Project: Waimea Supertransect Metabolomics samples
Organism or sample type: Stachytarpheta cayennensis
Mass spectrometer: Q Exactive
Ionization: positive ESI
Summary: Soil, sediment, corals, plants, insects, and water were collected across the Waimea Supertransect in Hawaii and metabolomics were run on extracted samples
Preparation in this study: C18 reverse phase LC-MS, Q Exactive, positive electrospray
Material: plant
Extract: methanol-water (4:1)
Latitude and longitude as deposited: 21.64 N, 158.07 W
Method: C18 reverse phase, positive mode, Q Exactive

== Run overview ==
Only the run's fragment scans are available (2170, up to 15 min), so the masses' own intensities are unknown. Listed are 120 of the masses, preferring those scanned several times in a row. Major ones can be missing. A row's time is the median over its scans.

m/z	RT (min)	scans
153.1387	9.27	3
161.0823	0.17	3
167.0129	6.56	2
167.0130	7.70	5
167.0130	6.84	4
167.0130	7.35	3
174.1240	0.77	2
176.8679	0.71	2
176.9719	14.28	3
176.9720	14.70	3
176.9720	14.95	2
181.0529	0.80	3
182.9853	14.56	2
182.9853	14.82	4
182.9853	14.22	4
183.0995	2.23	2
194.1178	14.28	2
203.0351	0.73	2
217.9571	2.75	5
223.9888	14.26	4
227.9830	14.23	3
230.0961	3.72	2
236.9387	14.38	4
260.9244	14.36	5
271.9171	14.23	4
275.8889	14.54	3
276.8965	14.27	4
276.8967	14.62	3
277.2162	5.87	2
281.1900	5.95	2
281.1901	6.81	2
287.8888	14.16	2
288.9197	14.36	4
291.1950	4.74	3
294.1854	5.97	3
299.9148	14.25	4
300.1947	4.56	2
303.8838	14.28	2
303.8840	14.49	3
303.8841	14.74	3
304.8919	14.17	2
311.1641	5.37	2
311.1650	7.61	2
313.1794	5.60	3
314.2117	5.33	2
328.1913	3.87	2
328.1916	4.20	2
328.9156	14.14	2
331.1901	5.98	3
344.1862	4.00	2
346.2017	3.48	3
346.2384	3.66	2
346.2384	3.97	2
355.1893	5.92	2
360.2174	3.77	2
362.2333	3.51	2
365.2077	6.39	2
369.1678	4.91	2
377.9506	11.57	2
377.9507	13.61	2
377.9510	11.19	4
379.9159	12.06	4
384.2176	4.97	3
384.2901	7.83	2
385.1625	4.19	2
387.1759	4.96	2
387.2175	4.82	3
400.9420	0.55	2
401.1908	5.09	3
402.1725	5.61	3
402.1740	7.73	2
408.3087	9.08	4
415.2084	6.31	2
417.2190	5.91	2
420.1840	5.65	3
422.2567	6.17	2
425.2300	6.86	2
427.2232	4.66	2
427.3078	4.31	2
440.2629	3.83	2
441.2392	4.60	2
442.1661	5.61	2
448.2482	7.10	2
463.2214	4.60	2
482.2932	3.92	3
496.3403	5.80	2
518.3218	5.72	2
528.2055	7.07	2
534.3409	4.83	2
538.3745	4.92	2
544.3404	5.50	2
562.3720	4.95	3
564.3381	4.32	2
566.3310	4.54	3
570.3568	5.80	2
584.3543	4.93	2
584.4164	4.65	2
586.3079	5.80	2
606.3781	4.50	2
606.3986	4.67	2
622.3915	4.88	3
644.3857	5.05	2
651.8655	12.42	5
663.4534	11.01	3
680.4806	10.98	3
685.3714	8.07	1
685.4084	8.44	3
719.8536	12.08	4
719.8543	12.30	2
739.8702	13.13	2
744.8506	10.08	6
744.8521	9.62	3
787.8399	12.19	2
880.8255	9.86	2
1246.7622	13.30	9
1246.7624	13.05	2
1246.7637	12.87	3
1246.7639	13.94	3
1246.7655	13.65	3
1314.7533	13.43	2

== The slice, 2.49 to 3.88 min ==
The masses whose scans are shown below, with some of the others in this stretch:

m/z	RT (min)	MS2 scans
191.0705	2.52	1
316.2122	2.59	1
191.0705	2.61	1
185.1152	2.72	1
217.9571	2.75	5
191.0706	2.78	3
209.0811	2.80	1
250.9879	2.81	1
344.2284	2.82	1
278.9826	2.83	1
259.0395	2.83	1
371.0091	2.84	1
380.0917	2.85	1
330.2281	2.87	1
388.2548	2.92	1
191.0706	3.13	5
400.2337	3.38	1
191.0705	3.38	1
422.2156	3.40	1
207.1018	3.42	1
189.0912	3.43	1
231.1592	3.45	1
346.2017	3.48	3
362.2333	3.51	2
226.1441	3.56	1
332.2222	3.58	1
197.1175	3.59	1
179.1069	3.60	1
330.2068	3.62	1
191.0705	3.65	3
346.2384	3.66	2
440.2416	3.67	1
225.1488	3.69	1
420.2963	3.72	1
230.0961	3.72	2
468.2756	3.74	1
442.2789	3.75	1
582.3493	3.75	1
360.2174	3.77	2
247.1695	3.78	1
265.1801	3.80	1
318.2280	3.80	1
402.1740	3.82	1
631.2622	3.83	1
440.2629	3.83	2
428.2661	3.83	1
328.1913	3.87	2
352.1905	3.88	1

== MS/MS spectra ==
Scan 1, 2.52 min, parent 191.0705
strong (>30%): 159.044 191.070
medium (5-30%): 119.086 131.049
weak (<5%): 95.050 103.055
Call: Composition C11H11O3+; not identified further. Estimated probability 1.00.
Peak formulas, by exact mass: 95.050: C6H7O+ (loss of C5H4O2) | 103.055: C8H7+ (loss of C3H4O3) | 119.086: C9H11+ (loss of C2O3) | 131.049: C9H7O+ (loss of C2H4O2) | 159.044: C10H7O2+ (loss of CH4O) | 191.070: C11H11O3+ precursor

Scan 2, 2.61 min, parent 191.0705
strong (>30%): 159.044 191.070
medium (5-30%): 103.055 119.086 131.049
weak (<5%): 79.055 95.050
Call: Composition C11H11O3+; not identified further. Estimated probability 1.00.
Peak formulas, by exact mass: 79.055: C6H7+ | 95.050: C6H7O+ (loss of C5H4O2) | 103.055: C8H7+ (loss of C3H4O3) | 119.086: C9H11+ (loss of C2O3) | 131.049: C9H7O+ (loss of C2H4O2) | 159.044: C10H7O2+ (loss of CH4O) | 191.070: C11H11O3+ precursor

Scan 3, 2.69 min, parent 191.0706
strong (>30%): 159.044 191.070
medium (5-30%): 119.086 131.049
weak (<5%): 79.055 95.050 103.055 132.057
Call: Composition C11H11O3+; not identified further. Estimated probability 1.00.
Peak formulas, by exact mass: 79.055: C6H7+ | 95.050: C6H7O+ (loss of C5H4O2) | 103.055: C8H7+ (loss of C3H4O3) | 119.086: C9H11+ (loss of C2O3) | 131.049: C9H7O+ (loss of C2H4O2) | 159.044: C10H7O2+ (loss of CH4O) | 191.070: C11H11O3+ precursor

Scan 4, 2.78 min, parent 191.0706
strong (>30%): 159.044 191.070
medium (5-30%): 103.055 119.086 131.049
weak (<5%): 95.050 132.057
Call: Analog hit: Sinapyl alcohol | COc1cc(C=CCO)cc(OC)c1O | [M+H-H2O]+ | delta -2.0157 | -H2. That gives C11H11O3+. The scaffold is a hypothesis.
Peak formulas, by exact mass: 95.050: C6H7O+ (loss of C5H4O2) | 103.055: C8H7+ (loss of C3H4O3) | 119.086: C9H11+ (loss of C2O3) | 131.049: C9H7O+ (loss of C2H4O2) | 159.044: C10H7O2+ (loss of CH4O) | 191.070: C11H11O3+ precursor

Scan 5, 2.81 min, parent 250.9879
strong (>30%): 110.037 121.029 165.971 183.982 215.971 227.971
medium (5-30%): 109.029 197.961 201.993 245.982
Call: Likely inorganic or metal-containing ion. Estimated probability 0.80.

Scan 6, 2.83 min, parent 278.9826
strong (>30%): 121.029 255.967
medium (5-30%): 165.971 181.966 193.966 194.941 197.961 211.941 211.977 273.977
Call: Likely inorganic or metal-containing ion. Estimated probability 0.80.

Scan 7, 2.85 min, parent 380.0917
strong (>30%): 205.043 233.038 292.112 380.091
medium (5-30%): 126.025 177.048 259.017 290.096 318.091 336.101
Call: Best ion formula, uncertain: C16H18N3O6S+. Estimated probability 0.58.
Peak formulas, by exact mass: 126.025: C5H6N2S+• | 177.048: C9H9N2S+ | 205.043: C10H9N2OS+ | 233.038: C11H9N2O2S+ | 259.017: C12H7N2O3S+ | 290.096: C14H16N3O2S+ (loss of C2H2O4) | 292.112: C14H18N3O2S+ (loss of C2O4) | 318.091: C15H16N3O3S+ (loss of CH2O3) | 336.101: C15H18N3O4S+ (loss of CO2) | 380.091: C16H18N3O6S+ precursor
Ranked candidates for C16H17N3O6S [M+H]+: O=C(O)CCC(NC(=O)CN1CC(=O)N(c2ccccc2)C1=S)C(=O)O (in silico) 0.16 | none of these 0.84

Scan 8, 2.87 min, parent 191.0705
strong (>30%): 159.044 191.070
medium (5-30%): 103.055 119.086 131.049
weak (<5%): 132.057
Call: Composition C11H11O3+; not identified further. Estimated probability 1.00.
Peak formulas, by exact mass: 103.055: C8H7+ (loss of C3H4O3) | 119.086: C9H11+ (loss of C2O3) | 131.049: C9H7O+ (loss of C2H4O2) | 159.044: C10H7O2+ (loss of CH4O) | 191.070: C11H11O3+ precursor

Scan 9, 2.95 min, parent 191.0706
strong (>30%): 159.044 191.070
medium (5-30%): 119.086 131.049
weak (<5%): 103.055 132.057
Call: Composition C11H11O3+; not identified further. Estimated probability 1.00.
Peak formulas, by exact mass: 103.055: C8H7+ (loss of C3H4O3) | 119.086: C9H11+ (loss of C2O3) | 131.049: C9H7O+ (loss of C2H4O2) | 159.044: C10H7O2+ (loss of CH4O) | 191.070: C11H11O3+ precursor

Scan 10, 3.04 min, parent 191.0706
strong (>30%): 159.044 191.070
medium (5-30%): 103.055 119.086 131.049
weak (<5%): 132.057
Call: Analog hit: Sinapyl alcohol | COc1cc(C=CCO)cc(OC)c1O | [M+H-H2O]+ | delta -2.0157 | -H2. Ion formula C11H11O3+. Treat the relationship as a lead only.
Peak formulas, by exact mass: 103.055: C8H7+ (loss of C3H4O3) | 119.086: C9H11+ (loss of C2O3) | 131.049: C9H7O+ (loss of C2H4O2) | 159.044: C10H7O2+ (loss of CH4O) | 191.070: C11H11O3+ precursor

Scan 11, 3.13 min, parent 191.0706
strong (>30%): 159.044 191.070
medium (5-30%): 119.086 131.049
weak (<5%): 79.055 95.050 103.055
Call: Composition C11H11O3+; not identified further. Estimated probability 1.00.
Peak formulas, by exact mass: 79.055: C6H7+ | 95.050: C6H7O+ (loss of C5H4O2) | 103.055: C8H7+ (loss of C3H4O3) | 119.086: C9H11+ (loss of C2O3) | 131.049: C9H7O+ (loss of C2H4O2) | 159.044: C10H7O2+ (loss of CH4O) | 191.070: C11H11O3+ precursor

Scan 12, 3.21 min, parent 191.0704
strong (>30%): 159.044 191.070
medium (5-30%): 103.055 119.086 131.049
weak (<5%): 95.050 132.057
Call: Composition C11H11O3+; not identified further. Estimated probability 1.00.
Peak formulas, by exact mass: 95.050: C6H7O+ (loss of C5H4O2) | 103.055: C8H7+ (loss of C3H4O3) | 119.086: C9H11+ (loss of C2O3) | 131.049: C9H7O+ (loss of C2H4O2) | 159.044: C10H7O2+ (loss of CH4O) | 191.070: C11H11O3+ precursor

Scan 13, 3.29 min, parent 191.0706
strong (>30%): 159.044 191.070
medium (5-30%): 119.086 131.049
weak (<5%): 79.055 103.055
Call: Composition C11H11O3+; not identified further. Estimated probability 1.00.
Peak formulas, by exact mass: 79.055: C6H7+ | 103.055: C8H7+ (loss of C3H4O3) | 119.086: C9H11+ (loss of C2O3) | 131.049: C9H7O+ (loss of C2H4O2) | 159.044: C10H7O2+ (loss of CH4O) | 191.070: C11H11O3+ precursor

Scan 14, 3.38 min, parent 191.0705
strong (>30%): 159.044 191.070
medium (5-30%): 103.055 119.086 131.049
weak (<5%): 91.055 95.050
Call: Composition C11H11O3+; not identified further. Estimated probability 1.00.
Peak formulas, by exact mass: 91.055: C7H7+ | 95.050: C6H7O+ (loss of C5H4O2) | 103.055: C8H7+ (loss of C3H4O3) | 119.086: C9H11+ (loss of C2O3) | 131.049: C9H7O+ (loss of C2H4O2) | 159.044: C10H7O2+ (loss of CH4O) | 191.070: C11H11O3+ precursor

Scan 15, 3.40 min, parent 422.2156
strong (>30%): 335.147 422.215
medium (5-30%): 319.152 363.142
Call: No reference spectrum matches. Tentative formulas, best first: C20H33NNaO7+ 0.34; C26H32NO2S+ 0.12.

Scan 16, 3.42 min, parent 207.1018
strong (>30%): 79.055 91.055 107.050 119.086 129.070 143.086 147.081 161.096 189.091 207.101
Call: Composition C12H15O3+; not identified further. Estimated probability 1.00.
Peak formulas, by exact mass: 79.055: C6H7+ | 91.055: C7H7+ | 107.050: C7H7O+ | 119.086: C9H11+ (loss of C3H4O3) | 129.070: C10H9+ (loss of C2H6O3) | 143.086: C11H11+ (loss of CH2O2 + H2O) | 147.081: C10H11O+ (loss of C2H4O2) | 161.096: C11H13O+ (loss of CH2O2) | 189.091: C12H13O2+ (loss of H2O) | 207.101: C12H15O3+ precursor

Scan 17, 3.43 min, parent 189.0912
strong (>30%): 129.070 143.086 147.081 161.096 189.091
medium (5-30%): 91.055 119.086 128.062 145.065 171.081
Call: Composition C12H13O2+; not identified further. Estimated probability 1.00.
Peak formulas, by exact mass: 91.055: C7H7+ (loss of C5H6O2) | 119.086: C9H11+ (loss of C3H2O2) | 128.062: C10H8+• | 129.070: C10H9+ (loss of C2H4O2) | 143.086: C11H11+ (loss of CH2O2) | 145.065: C10H9O+ (loss of C2H4O) | 147.081: C10H11O+ (loss of C2H2O) | 161.096: C11H13O+ (loss of CO) | 171.081: C12H11O+ (loss of H2O) | 189.091: C12H13O2+ precursor

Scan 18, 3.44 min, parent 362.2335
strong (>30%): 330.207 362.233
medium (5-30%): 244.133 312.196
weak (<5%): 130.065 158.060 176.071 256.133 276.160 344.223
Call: Ion C21H32NO4+, likely [M+H]+ of C21H31NO4; structure open. Estimated probability 0.76.
Peak formulas, by exact mass: 130.065: C9H8N+ | 158.060: C10H8NO+ | 176.071: C10H10NO2+ | 244.133: C15H18NO2+ | 276.160: C16H22NO3+ (loss of C5H10O) | 312.196: C20H26NO2+ | 330.207: C20H28NO3+ (loss of CH4O) | 344.223: C21H30NO3+ (loss of H2O) | 362.233: C21H32NO4+ precursor

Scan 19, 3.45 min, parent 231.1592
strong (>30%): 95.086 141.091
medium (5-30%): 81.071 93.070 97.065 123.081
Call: Ion C12H23O4+, likely [M+H]+ of C12H22O4; structure open. Estimated probability 0.98.
Peak formulas, by exact mass: 81.071: C6H9+ | 93.070: C7H9+ | 95.086: C7H11+ | 97.065: C6H9O+ | 123.081: C8H11O+ | 141.091: C8H13O2+ (loss of C4H10O2)

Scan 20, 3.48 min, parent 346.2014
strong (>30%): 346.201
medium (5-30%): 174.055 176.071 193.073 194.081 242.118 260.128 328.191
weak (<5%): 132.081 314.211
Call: Composition C20H28NO4+; not identified further. Estimated probability 1.00.
Peak formulas, by exact mass: 132.081: C9H10N+ | 174.055: C10H8NO2+ | 176.071: C10H10NO2+ | 193.073: C10H11NO3+• | 194.081: C10H12NO3+ | 242.118: C15H16NO2+ | 260.128: C15H18NO3+ (loss of C5H10O) | 328.191: C20H26NO3+ (loss of H2O) | 346.201: C20H28NO4+ precursor

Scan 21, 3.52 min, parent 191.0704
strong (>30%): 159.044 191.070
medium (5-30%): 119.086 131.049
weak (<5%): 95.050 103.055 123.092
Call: Composition C11H11O3+; not identified further. Estimated probability 1.00.
Peak formulas, by exact mass: 95.050: C6H7O+ (loss of C5H4O2) | 103.055: C8H7+ (loss of C3H4O3) | 119.086: C9H11+ (loss of C2O3) | 131.049: C9H7O+ (loss of C2H4O2) | 159.044: C10H7O2+ (loss of CH4O) | 191.070: C11H11O3+ precursor

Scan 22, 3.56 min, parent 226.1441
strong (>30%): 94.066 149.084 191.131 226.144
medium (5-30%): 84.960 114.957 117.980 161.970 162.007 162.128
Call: Composition C12H20NO3+; not identified further. Estimated probability 0.97.
Peak formulas, by exact mass: 94.066: C6H8N+ | 149.084: C9H11NO+• | 162.128: C11H16N+ (loss of CH2O2 + H2O) | 191.131: C12H17NO+• | 226.144: C12H20NO3+ precursor

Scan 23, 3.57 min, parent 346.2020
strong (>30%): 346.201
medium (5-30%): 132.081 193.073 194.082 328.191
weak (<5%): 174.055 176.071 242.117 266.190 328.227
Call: Composition C20H28NO4+; not identified further. Estimated probability 1.00.
Peak formulas, by exact mass: 132.081: C9H10N+ | 174.055: C10H8NO2+ | 176.071: C10H10NO2+ | 193.073: C10H11NO3+• | 194.082: C10H12NO3+ | 266.190: C19H24N+ (loss of CH4O4) | 328.191: C20H26NO3+ (loss of H2O) | 346.201: C20H28NO4+ precursor

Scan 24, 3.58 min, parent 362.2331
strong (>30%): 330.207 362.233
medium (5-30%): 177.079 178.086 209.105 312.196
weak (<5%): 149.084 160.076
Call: Ion C21H32NO4+, likely [M+H]+ of C21H31NO4; structure open. Estimated probability 0.91.
Peak formulas, by exact mass: 160.076: C10H10NO+ | 177.079: C10H11NO2+• | 178.086: C10H12NO2+ | 209.105: C11H15NO3+• | 312.196: C20H26NO2+ | 330.207: C20H28NO3+ (loss of CH4O) | 362.233: C21H32NO4+ precursor

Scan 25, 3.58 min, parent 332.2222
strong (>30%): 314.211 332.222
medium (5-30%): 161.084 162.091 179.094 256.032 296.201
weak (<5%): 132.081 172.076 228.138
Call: Composition C20H30NO3+; not identified further. Estimated probability 0.99.
Peak formulas, by exact mass: 132.081: C9H10N+ | 161.084: C10H11NO+• | 162.091: C10H12NO+ | 172.076: C11H10NO+ | 179.094: C10H13NO2+• | 228.138: C15H18NO+ | 296.201: C20H26NO+ (loss of 2 H2O) | 314.211: C20H28NO2+ (loss of H2O) | 332.222: C20H30NO3+ precursor

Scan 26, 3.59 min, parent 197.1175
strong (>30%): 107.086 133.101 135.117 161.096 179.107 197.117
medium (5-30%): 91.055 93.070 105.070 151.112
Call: [M+H]+ of Loliolide (C11H16O3); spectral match. CC1(C)CC(O)CC2(C)OC(=O)C=C12.
Peak formulas, by exact mass: 91.055: C7H7+ | 93.070: C7H9+ | 105.070: C8H9+ (loss of C3H8O3) | 107.086: C8H11+ (loss of C3H6O3) | 133.101: C10H13+ (loss of CH2O2 + H2O) | 135.117: C10H15+ (loss of CH2O3) | 151.112: C10H15O+ (loss of CH2O2) | 161.096: C11H13O+ (loss of 2 H2O) | 179.107: C11H15O2+ (loss of H2O) | 197.117: C11H17O3+ precursor

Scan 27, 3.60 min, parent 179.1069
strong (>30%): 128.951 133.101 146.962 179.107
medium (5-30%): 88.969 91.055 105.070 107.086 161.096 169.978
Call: Elutes with scan 26, and together they fit one molecule, C11H16O3, as [M+H]+ there and [M+H-H2O]+ here. That would make the ion C11H15O2+.

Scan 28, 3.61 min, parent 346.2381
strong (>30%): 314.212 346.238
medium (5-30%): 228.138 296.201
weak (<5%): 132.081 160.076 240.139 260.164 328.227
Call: Ion C21H32NO3+, likely [M+H]+ of C21H31NO3; structure open. Estimated probability 0.94.
Peak formulas, by exact mass: 132.081: C9H10N+ | 160.076: C10H10NO+ | 228.138: C15H18NO+ | 260.164: C16H22NO2+ (loss of C5H10O) | 296.201: C20H26NO+ | 314.212: C20H28NO2+ (loss of CH4O) | 328.227: C21H30NO2+ (loss of H2O) | 346.238: C21H32NO3+ precursor
Ranked candidates for C21H31NO3 [M+H]+: COC1CC=C(C)CC2OC3NC(=O)C1=C3C2C(C)CCC=C(C)C 0.13 | none of these 0.87

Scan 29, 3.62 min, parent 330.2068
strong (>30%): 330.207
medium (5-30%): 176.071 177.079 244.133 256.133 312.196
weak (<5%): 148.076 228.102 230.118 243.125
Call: Composition C20H28NO3+; not identified further. Estimated probability 0.99.
Peak formulas, by exact mass: 148.076: C9H10NO+ | 176.071: C10H10NO2+ | 177.079: C10H11NO2+• | 228.102: C14H14NO2+ | 230.118: C14H16NO2+ | 244.133: C15H18NO2+ (loss of C5H10O) | 256.133: C16H18NO2+ (loss of C4H10O) | 312.196: C20H26NO2+ (loss of H2O) | 330.207: C20H28NO3+ precursor

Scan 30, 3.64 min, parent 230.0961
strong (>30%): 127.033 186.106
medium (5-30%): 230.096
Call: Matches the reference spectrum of Ergothioneine. Formula C9H15N3O2S, ion [M+H]+, structure C[N+](C)(C)C(Cc1c[nH]c(=S)[nH]1)C(=O)[O-]. Compound class: Organic acids and derivatives / Carboxylic acids and derivatives.
Peak formulas, by exact mass: 127.033: C5H7N2S+ | 186.106: C8H16N3S+ (loss of CO2) | 230.096: C9H16N3O2S+ precursor

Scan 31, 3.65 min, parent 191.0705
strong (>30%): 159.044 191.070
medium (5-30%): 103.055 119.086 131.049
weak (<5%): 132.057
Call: Composition C11H11O3+; not identified further. Estimated probability 1.00.
Peak formulas, by exact mass: 103.055: C8H7+ (loss of C3H4O3) | 119.086: C9H11+ (loss of C2O3) | 131.049: C9H7O+ (loss of C2H4O2) | 159.044: C10H7O2+ (loss of CH4O) | 191.070: C11H11O3+ precursor

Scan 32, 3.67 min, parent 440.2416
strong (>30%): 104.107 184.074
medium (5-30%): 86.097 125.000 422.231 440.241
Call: A weak lead: PC 11:0, C19H38NO8P, [M+H]+. Estimated probability 0.94.
Peak formulas, by exact mass: 86.097: C5H12N+ | 104.107: C5H14NO+ | 125.000: C2H6O4P+ | 184.074: C5H15NO4P+ | 422.231: C19H37NO7P+ (loss of H2O) | 440.241: C19H39NO8P+ precursor

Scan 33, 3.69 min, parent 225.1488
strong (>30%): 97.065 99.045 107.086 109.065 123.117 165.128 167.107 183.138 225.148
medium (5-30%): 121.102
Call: Composition C13H21O3+; not identified further. Estimated probability 1.00.
Peak formulas, by exact mass: 97.065: C6H9O+ | 99.045: C5H7O2+ | 107.086: C8H11+ | 109.065: C7H9O+ | 121.102: C9H13+ | 123.117: C9H15+ | 165.128: C11H17O+ (loss of C2H4O2) | 167.107: C10H15O2+ (loss of C3H6O) | 183.138: C11H19O2+ (loss of C2H2O) | 225.148: C13H21O3+ precursor

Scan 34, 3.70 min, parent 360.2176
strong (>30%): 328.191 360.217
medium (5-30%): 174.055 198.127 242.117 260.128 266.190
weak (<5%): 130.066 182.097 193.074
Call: Composition C21H30NO4+; not identified further. Estimated probability 1.00.
Peak formulas, by exact mass: 130.066: C9H8N+ | 174.055: C10H8NO2+ | 182.097: C13H12N+ | 193.074: C10H11NO3+• | 198.127: C14H16N+ | 260.128: C15H18NO3+ | 266.190: C19H24N+ (loss of C2H6O4) | 328.191: C20H26NO3+ (loss of CH4O) | 360.217: C21H30NO4+ precursor

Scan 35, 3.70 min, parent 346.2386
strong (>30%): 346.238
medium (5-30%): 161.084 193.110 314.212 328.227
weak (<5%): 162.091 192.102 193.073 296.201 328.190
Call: Ion C21H32NO3+, likely [M+H]+ of C21H31NO3; structure open. Estimated probability 0.77.
Peak formulas, by exact mass: 161.084: C10H11NO+• | 162.091: C10H12NO+ | 192.102: C11H14NO2+ | 193.110: C11H15NO2+• | 296.201: C20H26NO+ | 314.212: C20H28NO2+ (loss of CH4O) | 328.227: C21H30NO2+ (loss of H2O) | 346.238: C21H32NO3+ precursor
Ranked candidates for C21H31NO3 [M+H]+: COC(=O)C1CCC2C3CCC4N(C)C(=O)C=CC4(C)C3CCC12C 0.15 | C=C1C2CCC3(C(O)CC4C5(C)CCCC4(C=NC5OC)C3C2)C1O 0.04 | COC1CC=C(C)CC2OC3NC(=O)C1=C3C2C(C)CCC=C(C)C 0.03 | none of these 0.78

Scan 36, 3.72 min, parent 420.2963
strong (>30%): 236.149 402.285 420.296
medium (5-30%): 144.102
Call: Level 4: C21H41NO7 | [M+H]+.
Peak formulas, by exact mass: 144.102: C7H14NO2+ | 236.149: C10H22NO5+ | 402.285: C21H40NO6+ (loss of H2O) | 420.296: C21H42NO7+ precursor

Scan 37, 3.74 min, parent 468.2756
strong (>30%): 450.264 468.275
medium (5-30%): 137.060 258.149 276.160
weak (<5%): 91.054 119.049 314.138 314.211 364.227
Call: Best ion formula, uncertain: C28H38NO5+. Estimated probability 0.76.
Peak formulas, by exact mass: 91.054: C7H7+ | 119.049: C8H7O+ | 137.060: C8H9O2+ | 258.149: C16H20NO2+ | 276.160: C16H22NO3+ | 314.211: C20H28NO2+ | 364.227: C24H30NO2+ | 450.264: C28H36NO4+ (loss of H2O) | 468.275: C28H38NO5+ precursor

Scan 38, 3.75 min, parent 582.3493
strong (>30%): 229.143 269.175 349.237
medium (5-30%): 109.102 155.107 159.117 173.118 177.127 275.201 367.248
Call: Ion C27H52NO12+, likely [M+NH4]+ of C27H48O12; structure open. Estimated probability 0.94.
Peak formulas, by exact mass: 109.102: C8H13+ | 155.107: C9H15O2+ | 159.117: C12H15+ | 173.118: C9H17O3+ | 177.127: C12H17O+ | 229.143: C12H21O4+ | 269.175: C15H25O4+ | 275.201: C18H27O2+

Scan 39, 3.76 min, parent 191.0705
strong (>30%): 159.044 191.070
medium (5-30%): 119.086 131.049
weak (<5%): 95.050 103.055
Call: Composition C11H11O3+; not identified further. Estimated probability 1.00.
Peak formulas, by exact mass: 95.050: C6H7O+ (loss of C5H4O2) | 103.055: C8H7+ (loss of C3H4O3) | 119.086: C9H11+ (loss of C2O3) | 131.049: C9H7O+ (loss of C2H4O2) | 159.044: C10H7O2+ (loss of CH4O) | 191.070: C11H11O3+ precursor

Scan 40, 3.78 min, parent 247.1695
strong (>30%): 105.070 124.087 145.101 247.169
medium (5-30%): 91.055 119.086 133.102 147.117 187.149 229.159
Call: Composition C16H23O2+; not identified further. Estimated probability 1.00.
Peak formulas, by exact mass: 91.055: C7H7+ | 105.070: C8H9+ | 119.086: C9H11+ | 133.102: C10H13+ | 145.101: C11H13+ | 147.117: C11H15+ | 187.149: C14H19+ (loss of C2H4O2) | 229.159: C16H21O+ (loss of H2O) | 247.169: C16H23O2+ precursor

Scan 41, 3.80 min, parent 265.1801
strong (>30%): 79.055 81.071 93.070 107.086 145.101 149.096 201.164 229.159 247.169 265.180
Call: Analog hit: FA 18:2;O3 | [M+H-2H2O]+ | delta -28.0313 | -C2H4. That gives C16H25O3+. The scaffold is a hypothesis.
Peak formulas, by exact mass: 79.055: C6H7+ | 81.071: C6H9+ | 93.070: C7H9+ | 107.086: C8H11+ | 145.101: C11H13+ | 149.096: C10H13O+ | 201.164: C15H21+ (loss of CH2O2 + H2O) | 229.159: C16H21O+ (loss of 2 H2O) | 247.169: C16H23O2+ (loss of H2O) | 265.180: C16H25O3+ precursor

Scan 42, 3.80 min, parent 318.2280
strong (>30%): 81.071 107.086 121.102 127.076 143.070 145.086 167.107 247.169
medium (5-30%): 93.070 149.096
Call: Composition C16H32NO5+; not identified further. Estimated probability 1.00.
Peak formulas, by exact mass: 81.071: C6H9+ | 93.070: C7H9+ | 107.086: C8H11+ | 121.102: C9H13+ | 127.076: C7H11O2+ | 143.070: C7H11O3+ | 145.086: C7H13O3+ | 149.096: C10H13O+ | 167.107: C10H15O2+ | 247.169: C16H23O2+

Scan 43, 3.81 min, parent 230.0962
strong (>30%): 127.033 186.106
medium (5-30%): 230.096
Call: Neutral formula C9H15N3O2S ([M+H]+); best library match Ergothioneine, SMILES C[N+](C)(C)C(Cc1c[nH]c(=S)[nH]1)C(=O)[O-]. (Carboxylic acids and derivatives).
Peak formulas, by exact mass: 127.033: C5H7N2S+ | 186.106: C8H16N3S+ (loss of CO2) | 230.096: C9H16N3O2S+ precursor

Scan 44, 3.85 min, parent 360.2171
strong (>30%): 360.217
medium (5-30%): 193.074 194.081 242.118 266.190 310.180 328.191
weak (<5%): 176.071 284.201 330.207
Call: Composition C21H30NO4+; not identified further. Estimated probability 1.00.
Peak formulas, by exact mass: 176.071: C10H10NO2+ | 193.074: C10H11NO3+• | 194.081: C10H12NO3+ | 242.118: C15H16NO2+ | 266.190: C19H24N+ (loss of C2H6O4) | 284.201: C19H26NO+ (loss of C2H4O3) | 310.180: C20H24NO2+ | 328.191: C20H26NO3+ (loss of CH4O) | 330.207: C20H28NO3+ (loss of CH2O) | 360.217: C21H30NO4+ precursor

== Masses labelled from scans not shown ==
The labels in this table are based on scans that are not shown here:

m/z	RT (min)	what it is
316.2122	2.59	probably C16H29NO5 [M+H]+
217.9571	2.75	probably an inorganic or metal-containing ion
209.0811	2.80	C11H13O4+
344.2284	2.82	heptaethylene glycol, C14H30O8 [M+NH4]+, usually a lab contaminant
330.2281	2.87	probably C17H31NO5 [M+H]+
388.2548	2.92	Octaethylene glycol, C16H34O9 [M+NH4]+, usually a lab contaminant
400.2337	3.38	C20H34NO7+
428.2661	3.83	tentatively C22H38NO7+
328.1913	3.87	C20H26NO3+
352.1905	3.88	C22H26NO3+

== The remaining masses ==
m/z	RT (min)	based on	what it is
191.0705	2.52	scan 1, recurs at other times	C11H11O3+ (perhaps background, or a peak's tail)
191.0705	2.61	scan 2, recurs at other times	C11H11O3+ (perhaps background, or a peak's tail)
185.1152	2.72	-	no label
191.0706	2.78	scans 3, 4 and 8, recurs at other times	C11H11O3+ (perhaps background, or a peak's tail)
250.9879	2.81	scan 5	probably an inorganic or metal-containing ion
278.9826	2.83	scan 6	probably an inorganic or metal-containing ion
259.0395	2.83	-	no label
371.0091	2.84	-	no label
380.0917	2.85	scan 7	tentatively C16H18N3O6S+
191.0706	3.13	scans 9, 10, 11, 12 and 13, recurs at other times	C11H11O3+ (perhaps background, or a peak's tail)
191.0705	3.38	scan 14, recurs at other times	C11H11O3+ (perhaps background, or a peak's tail)
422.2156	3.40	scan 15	no label
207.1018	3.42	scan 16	C12H15O3+
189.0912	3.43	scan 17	C12H13O2+
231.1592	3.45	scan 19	probably C12H22O4 [M+H]+
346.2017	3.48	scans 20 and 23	C20H28NO4+
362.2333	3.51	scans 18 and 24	probably C21H31NO4 [M+H]+
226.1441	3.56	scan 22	C12H20NO3+
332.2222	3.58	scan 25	C20H30NO3+
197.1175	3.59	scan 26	putatively Loliolide, C11H16O3 [M+H]+
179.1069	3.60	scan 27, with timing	probably [M+H-H2O]+ of the molecule that gives 197.1175 (putatively Loliolide)
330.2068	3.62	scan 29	C20H28NO3+
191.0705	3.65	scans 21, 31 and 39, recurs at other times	C11H11O3+ (perhaps background, or a peak's tail)
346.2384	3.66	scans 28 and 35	probably C21H31NO3 [M+H]+
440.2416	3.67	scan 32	tentatively PC 11:0, C19H38NO8P [M+H]+
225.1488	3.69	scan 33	C13H21O3+
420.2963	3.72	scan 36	probably C21H41NO7 [M+H]+
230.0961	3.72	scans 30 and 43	putatively Ergothioneine, C9H15N3O2S [M+H]+
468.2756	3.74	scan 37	tentatively C28H38NO5+
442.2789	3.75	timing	probably [M+Na]+ of the molecule that gives 420.2963 (C21H41NO7)
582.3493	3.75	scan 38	probably C27H48O12 [M+NH4]+
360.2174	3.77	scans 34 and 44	C21H30NO4+
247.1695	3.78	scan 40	C16H23O2+
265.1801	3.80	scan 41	C16H25O3+
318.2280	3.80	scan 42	C16H32NO5+
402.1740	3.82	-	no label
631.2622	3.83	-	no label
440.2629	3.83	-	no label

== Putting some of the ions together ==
- At 3.59 min, 2 masses probably come from one molecule, putatively Loliolide (C11H16O3): 197.1175 [M+H]+ and 179.1069 [M+H-H2O]+.
- At 3.72 min, 2 masses probably come from one molecule, C21H41NO7: 420.2963 [M+H]+ and 442.2789 [M+Na]+.